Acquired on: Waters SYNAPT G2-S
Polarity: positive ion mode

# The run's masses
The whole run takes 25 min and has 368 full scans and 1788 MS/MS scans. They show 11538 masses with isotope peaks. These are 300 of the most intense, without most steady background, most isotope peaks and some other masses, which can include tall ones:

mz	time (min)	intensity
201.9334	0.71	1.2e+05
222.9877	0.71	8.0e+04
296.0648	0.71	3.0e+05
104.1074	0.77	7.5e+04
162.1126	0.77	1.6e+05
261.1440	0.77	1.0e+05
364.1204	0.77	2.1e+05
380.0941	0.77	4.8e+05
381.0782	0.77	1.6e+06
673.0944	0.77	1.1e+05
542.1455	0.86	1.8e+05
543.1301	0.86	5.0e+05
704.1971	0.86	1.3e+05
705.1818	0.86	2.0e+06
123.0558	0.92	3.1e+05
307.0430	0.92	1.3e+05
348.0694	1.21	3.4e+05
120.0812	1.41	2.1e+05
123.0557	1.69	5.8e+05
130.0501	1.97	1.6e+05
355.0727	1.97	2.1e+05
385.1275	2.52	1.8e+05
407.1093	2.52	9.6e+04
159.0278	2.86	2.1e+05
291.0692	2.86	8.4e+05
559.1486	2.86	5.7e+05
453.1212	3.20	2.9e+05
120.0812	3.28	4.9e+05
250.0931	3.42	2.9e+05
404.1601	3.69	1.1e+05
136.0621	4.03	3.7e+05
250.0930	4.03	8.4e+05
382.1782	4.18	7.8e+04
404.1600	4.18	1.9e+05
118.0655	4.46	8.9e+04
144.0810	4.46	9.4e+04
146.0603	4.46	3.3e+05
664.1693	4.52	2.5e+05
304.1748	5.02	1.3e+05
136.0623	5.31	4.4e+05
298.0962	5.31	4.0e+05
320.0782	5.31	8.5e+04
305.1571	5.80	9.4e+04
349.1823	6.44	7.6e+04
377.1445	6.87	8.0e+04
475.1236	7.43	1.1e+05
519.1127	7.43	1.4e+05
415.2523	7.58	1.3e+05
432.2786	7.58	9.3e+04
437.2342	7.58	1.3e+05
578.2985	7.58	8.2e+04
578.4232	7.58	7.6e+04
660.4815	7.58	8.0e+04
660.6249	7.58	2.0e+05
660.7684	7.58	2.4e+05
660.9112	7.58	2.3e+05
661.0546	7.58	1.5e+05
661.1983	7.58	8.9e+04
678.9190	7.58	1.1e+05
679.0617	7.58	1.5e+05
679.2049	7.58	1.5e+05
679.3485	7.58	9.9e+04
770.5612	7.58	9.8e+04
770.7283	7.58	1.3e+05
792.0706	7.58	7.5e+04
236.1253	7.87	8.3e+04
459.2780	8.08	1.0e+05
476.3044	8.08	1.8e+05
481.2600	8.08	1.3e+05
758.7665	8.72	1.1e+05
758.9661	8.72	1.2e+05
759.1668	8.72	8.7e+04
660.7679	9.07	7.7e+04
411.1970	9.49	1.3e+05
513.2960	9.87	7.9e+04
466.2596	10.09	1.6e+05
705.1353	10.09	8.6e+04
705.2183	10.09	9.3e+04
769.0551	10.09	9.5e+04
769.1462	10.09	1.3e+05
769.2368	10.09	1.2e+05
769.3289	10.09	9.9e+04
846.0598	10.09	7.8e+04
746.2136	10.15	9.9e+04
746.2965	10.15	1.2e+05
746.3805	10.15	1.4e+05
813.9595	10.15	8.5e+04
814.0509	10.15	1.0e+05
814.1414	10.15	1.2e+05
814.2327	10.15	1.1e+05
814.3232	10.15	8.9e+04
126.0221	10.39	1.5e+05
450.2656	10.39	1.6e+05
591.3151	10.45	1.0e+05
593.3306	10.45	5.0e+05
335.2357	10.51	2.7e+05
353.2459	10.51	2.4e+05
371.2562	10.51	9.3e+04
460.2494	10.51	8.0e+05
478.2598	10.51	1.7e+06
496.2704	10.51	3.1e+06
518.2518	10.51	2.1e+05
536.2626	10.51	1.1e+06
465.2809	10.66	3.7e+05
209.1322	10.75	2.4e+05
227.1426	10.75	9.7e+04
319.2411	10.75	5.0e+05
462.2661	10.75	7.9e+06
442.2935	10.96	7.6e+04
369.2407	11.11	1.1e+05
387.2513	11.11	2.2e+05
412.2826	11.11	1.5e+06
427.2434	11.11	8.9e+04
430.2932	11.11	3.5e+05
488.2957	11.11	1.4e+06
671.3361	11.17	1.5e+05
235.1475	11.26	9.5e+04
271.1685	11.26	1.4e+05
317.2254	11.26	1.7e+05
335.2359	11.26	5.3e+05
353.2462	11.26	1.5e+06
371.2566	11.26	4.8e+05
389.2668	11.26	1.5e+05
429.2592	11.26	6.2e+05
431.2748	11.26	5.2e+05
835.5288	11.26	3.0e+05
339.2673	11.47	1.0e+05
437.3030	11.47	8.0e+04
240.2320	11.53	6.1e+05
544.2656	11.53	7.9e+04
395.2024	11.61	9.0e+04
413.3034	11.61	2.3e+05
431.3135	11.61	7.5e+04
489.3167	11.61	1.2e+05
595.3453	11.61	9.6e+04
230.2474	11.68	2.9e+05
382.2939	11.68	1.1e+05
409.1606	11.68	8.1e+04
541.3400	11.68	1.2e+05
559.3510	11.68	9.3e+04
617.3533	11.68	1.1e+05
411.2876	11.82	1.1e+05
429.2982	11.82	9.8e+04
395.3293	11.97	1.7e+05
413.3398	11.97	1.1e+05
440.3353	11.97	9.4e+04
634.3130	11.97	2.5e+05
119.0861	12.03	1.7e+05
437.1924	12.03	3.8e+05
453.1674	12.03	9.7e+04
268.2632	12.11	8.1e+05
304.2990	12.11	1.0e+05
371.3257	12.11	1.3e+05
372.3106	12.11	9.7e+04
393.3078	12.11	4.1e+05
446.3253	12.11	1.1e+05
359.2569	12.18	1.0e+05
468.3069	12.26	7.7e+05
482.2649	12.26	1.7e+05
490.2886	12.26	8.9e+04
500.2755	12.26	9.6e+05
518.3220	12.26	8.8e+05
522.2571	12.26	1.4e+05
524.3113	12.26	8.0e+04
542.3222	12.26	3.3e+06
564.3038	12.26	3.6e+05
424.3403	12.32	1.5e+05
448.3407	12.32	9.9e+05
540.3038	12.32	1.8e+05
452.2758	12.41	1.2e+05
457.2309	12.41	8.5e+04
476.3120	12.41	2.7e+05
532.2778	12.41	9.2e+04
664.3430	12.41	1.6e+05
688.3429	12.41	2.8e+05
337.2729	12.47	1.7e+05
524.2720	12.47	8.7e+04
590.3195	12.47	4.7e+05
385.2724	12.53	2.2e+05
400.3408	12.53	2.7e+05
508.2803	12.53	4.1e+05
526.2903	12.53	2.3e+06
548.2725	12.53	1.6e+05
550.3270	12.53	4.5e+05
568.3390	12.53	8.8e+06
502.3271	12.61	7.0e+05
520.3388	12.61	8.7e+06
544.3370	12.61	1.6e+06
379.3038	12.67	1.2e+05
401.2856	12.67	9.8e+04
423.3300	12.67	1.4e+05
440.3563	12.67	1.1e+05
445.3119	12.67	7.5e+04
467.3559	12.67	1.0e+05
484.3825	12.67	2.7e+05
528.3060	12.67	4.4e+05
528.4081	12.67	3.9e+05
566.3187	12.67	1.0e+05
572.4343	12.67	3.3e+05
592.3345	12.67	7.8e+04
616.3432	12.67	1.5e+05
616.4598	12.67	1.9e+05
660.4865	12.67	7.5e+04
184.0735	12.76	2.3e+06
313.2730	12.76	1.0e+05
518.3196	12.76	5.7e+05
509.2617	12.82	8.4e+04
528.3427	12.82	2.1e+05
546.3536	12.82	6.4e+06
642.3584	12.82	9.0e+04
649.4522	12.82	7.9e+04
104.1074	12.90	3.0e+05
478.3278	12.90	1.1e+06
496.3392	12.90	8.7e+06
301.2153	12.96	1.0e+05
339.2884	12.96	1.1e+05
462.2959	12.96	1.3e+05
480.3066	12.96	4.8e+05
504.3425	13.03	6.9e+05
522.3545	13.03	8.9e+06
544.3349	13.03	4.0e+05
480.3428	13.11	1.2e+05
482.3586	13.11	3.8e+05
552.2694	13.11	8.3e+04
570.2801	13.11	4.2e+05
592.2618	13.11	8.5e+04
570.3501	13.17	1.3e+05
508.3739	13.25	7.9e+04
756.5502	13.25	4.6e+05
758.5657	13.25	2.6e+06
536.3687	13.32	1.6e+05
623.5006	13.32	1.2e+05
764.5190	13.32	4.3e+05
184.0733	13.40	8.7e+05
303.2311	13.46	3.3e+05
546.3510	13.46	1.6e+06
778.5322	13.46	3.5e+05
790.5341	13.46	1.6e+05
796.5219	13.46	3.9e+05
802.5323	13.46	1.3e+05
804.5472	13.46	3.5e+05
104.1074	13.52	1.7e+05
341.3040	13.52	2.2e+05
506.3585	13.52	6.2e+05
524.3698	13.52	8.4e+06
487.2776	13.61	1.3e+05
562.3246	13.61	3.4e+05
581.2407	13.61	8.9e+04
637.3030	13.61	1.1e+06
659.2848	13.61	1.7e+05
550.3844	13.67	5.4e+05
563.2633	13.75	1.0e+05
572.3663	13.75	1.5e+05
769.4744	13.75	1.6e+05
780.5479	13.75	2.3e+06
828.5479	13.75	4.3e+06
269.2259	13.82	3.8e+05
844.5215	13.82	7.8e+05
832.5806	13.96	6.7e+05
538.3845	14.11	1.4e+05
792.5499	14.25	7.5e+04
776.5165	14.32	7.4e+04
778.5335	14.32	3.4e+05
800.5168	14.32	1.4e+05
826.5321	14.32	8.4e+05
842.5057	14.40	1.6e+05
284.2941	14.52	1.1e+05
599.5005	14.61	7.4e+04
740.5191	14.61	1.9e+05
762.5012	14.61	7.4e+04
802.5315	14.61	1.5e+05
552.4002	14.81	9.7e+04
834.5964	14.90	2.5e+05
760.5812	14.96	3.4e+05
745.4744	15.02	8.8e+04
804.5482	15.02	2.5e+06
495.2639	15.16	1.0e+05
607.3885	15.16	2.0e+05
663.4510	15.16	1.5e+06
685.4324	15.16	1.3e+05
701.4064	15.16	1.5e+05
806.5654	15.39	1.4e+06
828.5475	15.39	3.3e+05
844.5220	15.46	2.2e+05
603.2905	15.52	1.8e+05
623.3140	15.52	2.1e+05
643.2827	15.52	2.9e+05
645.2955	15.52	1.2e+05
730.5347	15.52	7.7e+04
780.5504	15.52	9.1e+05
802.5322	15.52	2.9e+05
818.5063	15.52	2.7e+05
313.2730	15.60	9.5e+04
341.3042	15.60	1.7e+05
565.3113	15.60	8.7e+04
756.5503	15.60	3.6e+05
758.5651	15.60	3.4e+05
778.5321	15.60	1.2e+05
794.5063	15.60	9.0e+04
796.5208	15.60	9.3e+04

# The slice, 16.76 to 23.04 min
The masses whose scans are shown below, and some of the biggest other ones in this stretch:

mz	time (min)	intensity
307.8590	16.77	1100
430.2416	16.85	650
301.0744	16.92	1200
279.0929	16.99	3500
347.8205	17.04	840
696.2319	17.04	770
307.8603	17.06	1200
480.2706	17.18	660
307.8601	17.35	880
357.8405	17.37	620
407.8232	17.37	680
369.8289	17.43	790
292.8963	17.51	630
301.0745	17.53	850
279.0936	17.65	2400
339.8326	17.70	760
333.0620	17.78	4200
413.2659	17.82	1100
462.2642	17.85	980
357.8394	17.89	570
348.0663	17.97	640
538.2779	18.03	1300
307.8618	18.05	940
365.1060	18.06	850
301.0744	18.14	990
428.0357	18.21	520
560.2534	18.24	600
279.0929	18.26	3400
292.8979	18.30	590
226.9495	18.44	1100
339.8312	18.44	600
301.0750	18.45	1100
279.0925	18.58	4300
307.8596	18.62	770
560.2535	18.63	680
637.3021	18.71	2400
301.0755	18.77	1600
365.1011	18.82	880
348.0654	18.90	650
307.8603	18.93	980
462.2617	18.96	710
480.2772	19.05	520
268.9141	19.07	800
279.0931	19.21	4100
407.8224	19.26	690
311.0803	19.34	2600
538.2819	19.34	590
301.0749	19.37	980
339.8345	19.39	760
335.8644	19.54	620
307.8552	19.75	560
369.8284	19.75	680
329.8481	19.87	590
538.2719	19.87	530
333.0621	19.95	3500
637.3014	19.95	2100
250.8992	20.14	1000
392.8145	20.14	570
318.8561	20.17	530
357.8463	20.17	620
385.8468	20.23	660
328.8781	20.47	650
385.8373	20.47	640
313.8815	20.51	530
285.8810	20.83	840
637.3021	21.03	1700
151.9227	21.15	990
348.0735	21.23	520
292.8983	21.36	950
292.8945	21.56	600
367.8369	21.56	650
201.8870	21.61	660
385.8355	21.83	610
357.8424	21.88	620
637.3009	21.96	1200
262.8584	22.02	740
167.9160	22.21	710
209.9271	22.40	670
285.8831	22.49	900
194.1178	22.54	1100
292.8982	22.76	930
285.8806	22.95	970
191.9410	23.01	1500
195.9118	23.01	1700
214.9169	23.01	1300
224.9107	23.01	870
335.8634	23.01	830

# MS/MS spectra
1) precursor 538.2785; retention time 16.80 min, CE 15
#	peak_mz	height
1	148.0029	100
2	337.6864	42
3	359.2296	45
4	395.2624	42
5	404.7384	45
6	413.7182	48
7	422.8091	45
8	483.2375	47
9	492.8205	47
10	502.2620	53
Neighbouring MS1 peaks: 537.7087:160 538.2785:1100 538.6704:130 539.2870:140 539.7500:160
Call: Best ion formula, uncertain: C26H45NNaO7S+. Much of the strong signal is not assigned to this ion. The spectrum may be mixed.

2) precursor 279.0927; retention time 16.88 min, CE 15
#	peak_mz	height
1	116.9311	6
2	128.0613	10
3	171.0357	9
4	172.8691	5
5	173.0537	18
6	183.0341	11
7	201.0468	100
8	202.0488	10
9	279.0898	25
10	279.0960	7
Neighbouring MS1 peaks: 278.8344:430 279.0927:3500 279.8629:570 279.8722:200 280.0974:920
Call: Tentatively Triphenylphosphine oxide, O=P(c1ccccc1)(c1ccccc1)c1ccccc1 (C18H15OP, [M+H]+). Confidence 0.69. Likely class: Benzene and substituted derivatives.
Annotated peaks: 279.0960: C18H16OP+ precursor; 201.0468: C12H10OP+
Ranked candidates for C18H15OP [M+H]+: Triphenylphosphine oxide, O=P(c1ccccc1)(c1ccccc1)c1ccccc1, p=69%; other, p=31%

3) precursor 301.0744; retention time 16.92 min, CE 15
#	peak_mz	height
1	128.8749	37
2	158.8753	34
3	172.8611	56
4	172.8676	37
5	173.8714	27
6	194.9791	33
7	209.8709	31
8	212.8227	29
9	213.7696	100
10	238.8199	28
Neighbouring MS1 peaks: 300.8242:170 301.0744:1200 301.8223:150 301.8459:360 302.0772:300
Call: Composition C18H15NaOP+; not identified further. Another ion of the same compound would help confirm this. Much of the strong signal is not assigned to this ion.

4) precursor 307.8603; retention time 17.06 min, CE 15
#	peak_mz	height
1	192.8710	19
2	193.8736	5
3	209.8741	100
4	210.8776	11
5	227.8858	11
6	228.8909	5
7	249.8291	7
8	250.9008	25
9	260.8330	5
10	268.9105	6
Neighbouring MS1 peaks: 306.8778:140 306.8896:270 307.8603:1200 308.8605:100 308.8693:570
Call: Likely inorganic or metal-containing ion. Confidence 0.80.

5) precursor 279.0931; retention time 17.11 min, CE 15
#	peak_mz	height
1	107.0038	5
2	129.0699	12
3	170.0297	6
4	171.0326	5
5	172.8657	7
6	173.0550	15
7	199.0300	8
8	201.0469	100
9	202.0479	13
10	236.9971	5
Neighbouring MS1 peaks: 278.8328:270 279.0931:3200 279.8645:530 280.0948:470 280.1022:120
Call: Tentatively Triphenylphosphine oxide, O=P(c1ccccc1)(c1ccccc1)c1ccccc1 (C18H15OP, [M+H]+). Confidence 0.58. Likely class: Benzene and substituted derivatives.
Annotated peaks: 201.0469: C12H10OP+
Ranked candidates for C18H15OP [M+H]+: Triphenylphosphine oxide, O=P(c1ccccc1)(c1ccccc1)c1ccccc1, p=58%; other, p=42%

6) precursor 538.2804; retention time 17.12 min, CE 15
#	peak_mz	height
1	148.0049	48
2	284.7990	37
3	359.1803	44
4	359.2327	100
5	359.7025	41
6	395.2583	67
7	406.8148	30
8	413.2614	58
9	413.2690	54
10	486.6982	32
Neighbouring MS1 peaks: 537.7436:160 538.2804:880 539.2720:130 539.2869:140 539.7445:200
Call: Composition C26H45NNaO7S+; not identified further. This scan alone may not settle the call. The spectrum may be mixed.

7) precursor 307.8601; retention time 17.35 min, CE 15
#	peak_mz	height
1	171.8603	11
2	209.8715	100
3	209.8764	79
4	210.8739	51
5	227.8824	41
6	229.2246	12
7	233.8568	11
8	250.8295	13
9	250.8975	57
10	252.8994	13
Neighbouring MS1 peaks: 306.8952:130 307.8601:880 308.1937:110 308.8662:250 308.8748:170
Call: Likely inorganic or metal-containing ion. This scan alone may not settle the call. Confidence 0.78. The spectrum may be mixed.

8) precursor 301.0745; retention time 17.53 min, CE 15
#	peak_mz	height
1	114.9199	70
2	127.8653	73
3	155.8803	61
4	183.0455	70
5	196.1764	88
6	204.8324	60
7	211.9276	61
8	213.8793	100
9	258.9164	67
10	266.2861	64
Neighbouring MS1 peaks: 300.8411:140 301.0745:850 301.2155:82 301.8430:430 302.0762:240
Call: Composition C18H15NaOP+; not identified further. Another ion of the same compound would help confirm this. Much of the strong signal is not assigned to this ion.

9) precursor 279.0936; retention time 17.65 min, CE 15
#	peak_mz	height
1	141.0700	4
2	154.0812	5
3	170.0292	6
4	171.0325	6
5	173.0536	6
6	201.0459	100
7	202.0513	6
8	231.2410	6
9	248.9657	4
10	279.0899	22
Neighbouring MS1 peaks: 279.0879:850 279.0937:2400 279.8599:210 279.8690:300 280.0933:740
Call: Tentatively Triphenylphosphine oxide, O=P(c1ccccc1)(c1ccccc1)c1ccccc1 (C18H15OP, [M+H]+). Confidence 0.70. Likely class: Benzene and substituted derivatives. This scan alone may not settle the call.
Annotated peaks: 201.0459: C12H10OP+
Ranked candidates for C18H15OP [M+H]+: Triphenylphosphine oxide, O=P(c1ccccc1)(c1ccccc1)c1ccccc1, p=70%; other, p=30%

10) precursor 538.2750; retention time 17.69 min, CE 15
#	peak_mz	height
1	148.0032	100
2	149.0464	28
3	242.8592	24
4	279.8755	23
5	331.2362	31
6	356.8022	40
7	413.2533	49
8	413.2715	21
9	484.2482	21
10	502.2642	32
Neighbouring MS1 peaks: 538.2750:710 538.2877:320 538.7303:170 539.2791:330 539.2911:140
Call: No confident match or formula. The spectrum may be mixed.

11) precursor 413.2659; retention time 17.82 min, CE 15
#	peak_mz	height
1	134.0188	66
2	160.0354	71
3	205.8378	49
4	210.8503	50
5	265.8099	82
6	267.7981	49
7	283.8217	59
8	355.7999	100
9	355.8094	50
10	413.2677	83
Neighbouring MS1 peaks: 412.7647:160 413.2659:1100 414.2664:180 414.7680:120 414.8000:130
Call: No confident match or formula. The spectrum may be mixed.

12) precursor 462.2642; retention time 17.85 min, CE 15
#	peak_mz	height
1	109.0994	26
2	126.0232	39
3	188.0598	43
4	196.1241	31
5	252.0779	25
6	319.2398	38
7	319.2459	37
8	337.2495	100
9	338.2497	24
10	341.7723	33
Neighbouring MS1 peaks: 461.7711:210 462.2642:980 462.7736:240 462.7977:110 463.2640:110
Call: No annotation. The spectrum may be mixed.

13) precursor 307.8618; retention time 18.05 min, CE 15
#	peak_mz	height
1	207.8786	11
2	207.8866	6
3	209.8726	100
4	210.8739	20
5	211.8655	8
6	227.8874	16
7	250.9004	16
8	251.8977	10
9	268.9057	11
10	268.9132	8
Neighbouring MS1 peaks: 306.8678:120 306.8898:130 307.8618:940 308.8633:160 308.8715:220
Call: Likely inorganic or metal-containing ion. Confidence 0.80.

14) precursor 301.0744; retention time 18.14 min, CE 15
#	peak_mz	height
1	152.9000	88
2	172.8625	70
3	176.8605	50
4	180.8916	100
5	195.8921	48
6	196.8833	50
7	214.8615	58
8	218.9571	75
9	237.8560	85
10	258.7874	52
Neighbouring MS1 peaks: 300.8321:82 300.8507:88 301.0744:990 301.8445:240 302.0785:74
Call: Composition C18H15NaOP+; not identified further. Another ion of the same compound would help confirm this. Much of the strong signal is not assigned to this ion.

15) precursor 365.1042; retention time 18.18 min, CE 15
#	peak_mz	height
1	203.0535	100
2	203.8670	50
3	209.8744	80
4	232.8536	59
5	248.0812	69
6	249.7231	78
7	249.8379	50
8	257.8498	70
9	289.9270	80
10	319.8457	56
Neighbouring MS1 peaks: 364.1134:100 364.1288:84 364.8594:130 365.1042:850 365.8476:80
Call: Best ion formula, uncertain: C12H22NaO11+. Much of the strong signal is not assigned to this ion. The spectrum may be mixed.

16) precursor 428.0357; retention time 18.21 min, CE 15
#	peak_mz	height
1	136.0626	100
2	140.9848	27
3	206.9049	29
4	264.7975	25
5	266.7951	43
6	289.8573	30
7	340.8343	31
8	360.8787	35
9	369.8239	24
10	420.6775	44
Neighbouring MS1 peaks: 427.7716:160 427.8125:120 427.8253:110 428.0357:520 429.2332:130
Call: [M+H]+ of C10H15N5O10P2; a weak lead is Adenosine 5'-diphosphate, Nc1ncnc2c1ncn2C1OC(COP(=O)(O)OP(=O)(O)O)C(O)C1O or something close to it. Much of the strong signal is not assigned to this ion. The spectrum may be mixed.

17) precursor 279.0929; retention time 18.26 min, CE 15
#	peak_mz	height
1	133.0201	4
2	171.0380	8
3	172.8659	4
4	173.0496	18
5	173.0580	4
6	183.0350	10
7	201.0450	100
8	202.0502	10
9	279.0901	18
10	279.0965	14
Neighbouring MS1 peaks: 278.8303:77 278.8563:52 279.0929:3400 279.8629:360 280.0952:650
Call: Composition C18H16OP+; not identified further. This scan alone may not settle the call.

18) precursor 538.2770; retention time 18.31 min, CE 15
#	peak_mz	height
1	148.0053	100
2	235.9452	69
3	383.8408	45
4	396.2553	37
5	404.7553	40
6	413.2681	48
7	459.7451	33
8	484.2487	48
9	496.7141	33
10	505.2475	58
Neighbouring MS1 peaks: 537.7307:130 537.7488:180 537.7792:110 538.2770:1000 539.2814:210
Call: Best ion formula, uncertain: C26H45NNaO7S+. This scan alone may not settle the call. Much of the strong signal is not assigned to this ion. The spectrum may be mixed.

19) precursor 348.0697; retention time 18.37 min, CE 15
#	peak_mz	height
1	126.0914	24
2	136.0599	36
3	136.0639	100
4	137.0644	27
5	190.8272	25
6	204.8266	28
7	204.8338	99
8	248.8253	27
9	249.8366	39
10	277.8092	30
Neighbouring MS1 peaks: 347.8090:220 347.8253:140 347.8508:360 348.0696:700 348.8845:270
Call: [M+H]+ of C10H14N5O7P; a weak lead is adenosine 5'-monophosphate, Nc1ncnc2c1ncn2C1OC(COP(=O)(O)O)C(O)C1O or something close to it. Much of the strong signal is not assigned to this ion. The spectrum may be mixed.

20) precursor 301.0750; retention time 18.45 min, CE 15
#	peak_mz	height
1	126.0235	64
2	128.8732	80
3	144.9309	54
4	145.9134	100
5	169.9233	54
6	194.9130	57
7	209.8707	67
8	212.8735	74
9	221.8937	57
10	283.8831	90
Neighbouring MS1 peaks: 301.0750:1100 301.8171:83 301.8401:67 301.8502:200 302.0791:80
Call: Best ion formula, uncertain: C18H15NaOP+. Another ion of the same compound would help confirm this. Much of the strong signal is not assigned to this ion.

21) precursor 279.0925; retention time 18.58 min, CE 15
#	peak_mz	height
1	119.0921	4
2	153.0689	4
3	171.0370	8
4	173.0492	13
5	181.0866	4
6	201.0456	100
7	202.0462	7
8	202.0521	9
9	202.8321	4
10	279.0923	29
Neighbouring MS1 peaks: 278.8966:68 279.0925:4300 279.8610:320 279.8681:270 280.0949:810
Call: Composition C18H16OP+; not identified further. This scan alone may not settle the call.

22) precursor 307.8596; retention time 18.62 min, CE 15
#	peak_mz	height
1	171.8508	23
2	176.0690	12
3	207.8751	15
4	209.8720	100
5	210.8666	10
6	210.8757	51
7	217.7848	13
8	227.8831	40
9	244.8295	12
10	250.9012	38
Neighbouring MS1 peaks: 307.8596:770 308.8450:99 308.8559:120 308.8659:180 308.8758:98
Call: Likely inorganic or metal-containing ion. This scan alone may not settle the call. Confidence 0.76.

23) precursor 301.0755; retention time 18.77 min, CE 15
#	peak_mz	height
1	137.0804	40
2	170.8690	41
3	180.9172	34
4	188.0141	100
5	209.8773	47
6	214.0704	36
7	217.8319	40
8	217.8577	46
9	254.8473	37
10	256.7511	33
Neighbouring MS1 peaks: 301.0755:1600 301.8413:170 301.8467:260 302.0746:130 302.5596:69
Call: Best ion formula, uncertain: C18H15NaOP+. Another ion of the same compound would help confirm this. Much of the strong signal is not assigned to this ion.

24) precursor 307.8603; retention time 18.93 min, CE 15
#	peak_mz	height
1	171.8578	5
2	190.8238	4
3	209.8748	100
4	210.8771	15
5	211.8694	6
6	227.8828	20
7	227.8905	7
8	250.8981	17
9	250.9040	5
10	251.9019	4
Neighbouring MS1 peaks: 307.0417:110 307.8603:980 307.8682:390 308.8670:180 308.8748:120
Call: Likely inorganic or metal-containing ion. Confidence 0.80.

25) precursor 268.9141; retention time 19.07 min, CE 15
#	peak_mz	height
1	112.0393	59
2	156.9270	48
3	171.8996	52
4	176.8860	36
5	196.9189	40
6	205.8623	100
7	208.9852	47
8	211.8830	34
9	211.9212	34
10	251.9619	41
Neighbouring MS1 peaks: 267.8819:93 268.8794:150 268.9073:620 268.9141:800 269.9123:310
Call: Not annotated. The spectrum may be mixed.

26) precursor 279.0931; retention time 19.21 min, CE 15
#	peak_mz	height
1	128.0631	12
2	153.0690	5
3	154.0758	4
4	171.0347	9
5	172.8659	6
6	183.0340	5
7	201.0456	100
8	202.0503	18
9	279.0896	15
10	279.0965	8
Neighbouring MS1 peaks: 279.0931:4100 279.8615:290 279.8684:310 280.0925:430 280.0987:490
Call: Best ion formula, uncertain: C18H16OP+. This scan alone may not settle the call.

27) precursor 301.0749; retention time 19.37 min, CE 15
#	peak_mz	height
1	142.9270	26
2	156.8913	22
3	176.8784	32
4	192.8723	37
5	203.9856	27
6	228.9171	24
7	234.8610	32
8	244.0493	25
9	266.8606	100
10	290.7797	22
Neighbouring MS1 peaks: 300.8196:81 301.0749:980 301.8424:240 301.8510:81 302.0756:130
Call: Best ion formula, uncertain: C18H15NaOP+. Another ion of the same compound would help confirm this. Much of the strong signal is not assigned to this ion.

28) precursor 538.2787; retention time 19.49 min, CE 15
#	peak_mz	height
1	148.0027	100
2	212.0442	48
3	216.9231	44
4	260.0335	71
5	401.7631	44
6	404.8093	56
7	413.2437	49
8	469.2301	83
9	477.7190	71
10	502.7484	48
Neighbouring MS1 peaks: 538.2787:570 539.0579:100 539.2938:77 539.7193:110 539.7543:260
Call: Best ion formula, uncertain: C26H45NNaO7S+. Much of the strong signal is not assigned to this ion. The spectrum may be mixed.

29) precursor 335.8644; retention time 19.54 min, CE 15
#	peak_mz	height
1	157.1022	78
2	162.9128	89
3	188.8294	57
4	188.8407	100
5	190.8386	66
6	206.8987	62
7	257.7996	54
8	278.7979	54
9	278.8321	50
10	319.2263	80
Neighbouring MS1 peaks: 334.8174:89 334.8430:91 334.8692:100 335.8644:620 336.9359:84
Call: No confident match or formula.

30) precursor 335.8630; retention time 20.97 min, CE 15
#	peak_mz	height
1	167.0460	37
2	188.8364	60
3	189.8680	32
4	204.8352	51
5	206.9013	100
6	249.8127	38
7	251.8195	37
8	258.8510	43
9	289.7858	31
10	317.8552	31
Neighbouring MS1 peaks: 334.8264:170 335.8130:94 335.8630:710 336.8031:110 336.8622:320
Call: Mass differences fit H2O to 317.8552. The spectrum may be mixed.

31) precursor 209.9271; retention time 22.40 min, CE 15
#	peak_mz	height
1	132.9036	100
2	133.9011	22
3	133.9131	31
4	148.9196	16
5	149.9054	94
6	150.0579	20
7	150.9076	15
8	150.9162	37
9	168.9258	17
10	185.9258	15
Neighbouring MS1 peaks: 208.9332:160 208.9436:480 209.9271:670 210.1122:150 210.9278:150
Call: Likely inorganic or metal-containing ion. This scan alone may not settle the call. Confidence 0.78. The spectrum may be mixed.

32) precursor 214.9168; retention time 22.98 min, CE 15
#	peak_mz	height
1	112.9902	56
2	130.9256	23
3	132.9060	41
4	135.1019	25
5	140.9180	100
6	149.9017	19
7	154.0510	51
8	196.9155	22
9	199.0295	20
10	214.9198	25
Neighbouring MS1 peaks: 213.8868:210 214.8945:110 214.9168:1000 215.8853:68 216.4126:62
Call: Mass differences fit C2H2O3 to 140.9180.

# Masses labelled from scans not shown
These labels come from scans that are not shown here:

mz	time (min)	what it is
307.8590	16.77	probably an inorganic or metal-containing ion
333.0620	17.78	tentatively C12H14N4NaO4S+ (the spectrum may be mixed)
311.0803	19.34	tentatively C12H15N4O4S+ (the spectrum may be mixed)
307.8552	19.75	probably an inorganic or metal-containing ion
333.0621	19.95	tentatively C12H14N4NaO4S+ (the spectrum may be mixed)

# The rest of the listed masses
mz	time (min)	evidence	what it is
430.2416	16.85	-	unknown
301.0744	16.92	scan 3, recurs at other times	probably C18H15NaOP+ (the spectrum may be mixed) (perhaps background, or a peak's tail)
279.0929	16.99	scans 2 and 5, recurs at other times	tentatively Triphenylphosphine oxide, C18H15OP [M+H]+, usually a lab contaminant (perhaps background, or a peak's tail)
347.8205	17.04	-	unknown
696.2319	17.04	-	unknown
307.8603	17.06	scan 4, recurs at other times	probably an inorganic or metal-containing ion (perhaps background, or a peak's tail)
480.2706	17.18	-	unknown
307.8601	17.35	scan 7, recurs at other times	probably an inorganic or metal-containing ion (perhaps background, or a peak's tail)
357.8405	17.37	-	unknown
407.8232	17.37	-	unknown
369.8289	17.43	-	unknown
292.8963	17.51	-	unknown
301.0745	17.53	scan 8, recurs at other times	probably C18H15NaOP+ (the spectrum may be mixed) (perhaps background, or a peak's tail)
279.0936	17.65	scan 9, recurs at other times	tentatively Triphenylphosphine oxide, C18H15OP [M+H]+, usually a lab contaminant (perhaps background, or a peak's tail)
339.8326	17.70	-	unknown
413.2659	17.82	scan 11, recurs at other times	unknown (perhaps background, or a peak's tail)
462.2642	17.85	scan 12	unknown
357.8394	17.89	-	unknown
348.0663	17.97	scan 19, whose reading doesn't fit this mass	unknown
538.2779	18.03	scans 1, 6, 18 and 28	tentatively C26H45NNaO7S+ (the spectrum may be mixed)
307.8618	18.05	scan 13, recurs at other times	probably an inorganic or metal-containing ion (perhaps background, or a peak's tail)
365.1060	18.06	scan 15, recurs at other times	tentatively C12H22NaO11+ (the spectrum may be mixed) (perhaps background, or a peak's tail)
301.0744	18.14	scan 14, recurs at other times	probably C18H15NaOP+ (the spectrum may be mixed) (perhaps background, or a peak's tail)
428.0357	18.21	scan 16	tentatively Adenosine 5'-diphosphate or an isomer, C10H15N5O10P2 [M+H]+ (the spectrum may be mixed)
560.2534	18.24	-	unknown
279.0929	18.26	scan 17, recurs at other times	probably C18H16OP+ (perhaps background, or a peak's tail)
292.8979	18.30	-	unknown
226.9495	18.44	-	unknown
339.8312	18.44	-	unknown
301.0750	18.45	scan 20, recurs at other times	tentatively C18H15NaOP+ (the spectrum may be mixed) (perhaps background, or a peak's tail)
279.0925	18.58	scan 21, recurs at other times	probably C18H16OP+ (perhaps background, or a peak's tail)
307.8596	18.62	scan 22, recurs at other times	probably an inorganic or metal-containing ion (perhaps background, or a peak's tail)
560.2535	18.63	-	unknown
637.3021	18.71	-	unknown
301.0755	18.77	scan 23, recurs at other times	tentatively C18H15NaOP+ (the spectrum may be mixed) (perhaps background, or a peak's tail)
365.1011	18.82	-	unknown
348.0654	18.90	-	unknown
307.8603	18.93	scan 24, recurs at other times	probably an inorganic or metal-containing ion (perhaps background, or a peak's tail)
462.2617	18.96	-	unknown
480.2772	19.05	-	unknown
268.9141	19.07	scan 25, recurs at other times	unknown (perhaps background, or a peak's tail)
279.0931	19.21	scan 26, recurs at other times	tentatively C18H16OP+ (perhaps background, or a peak's tail)
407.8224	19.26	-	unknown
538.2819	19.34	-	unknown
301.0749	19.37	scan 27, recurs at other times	tentatively C18H15NaOP+ (the spectrum may be mixed) (perhaps background, or a peak's tail)
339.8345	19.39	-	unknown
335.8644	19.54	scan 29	unknown
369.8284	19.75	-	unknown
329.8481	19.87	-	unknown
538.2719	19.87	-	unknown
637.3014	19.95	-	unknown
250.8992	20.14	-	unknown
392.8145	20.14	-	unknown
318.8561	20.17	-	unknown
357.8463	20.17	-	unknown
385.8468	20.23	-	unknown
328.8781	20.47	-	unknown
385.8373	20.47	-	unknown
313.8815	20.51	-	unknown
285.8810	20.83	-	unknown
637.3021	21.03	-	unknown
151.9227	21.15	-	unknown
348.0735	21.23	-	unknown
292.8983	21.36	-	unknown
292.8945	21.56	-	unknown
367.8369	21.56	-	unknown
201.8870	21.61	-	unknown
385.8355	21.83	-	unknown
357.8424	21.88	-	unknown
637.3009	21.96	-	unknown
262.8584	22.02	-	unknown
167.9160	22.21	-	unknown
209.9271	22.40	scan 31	probably an inorganic or metal-containing ion
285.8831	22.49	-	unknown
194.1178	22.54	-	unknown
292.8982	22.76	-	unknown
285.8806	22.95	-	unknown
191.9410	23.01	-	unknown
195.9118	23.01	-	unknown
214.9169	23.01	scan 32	unknown
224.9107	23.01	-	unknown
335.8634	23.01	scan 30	unknown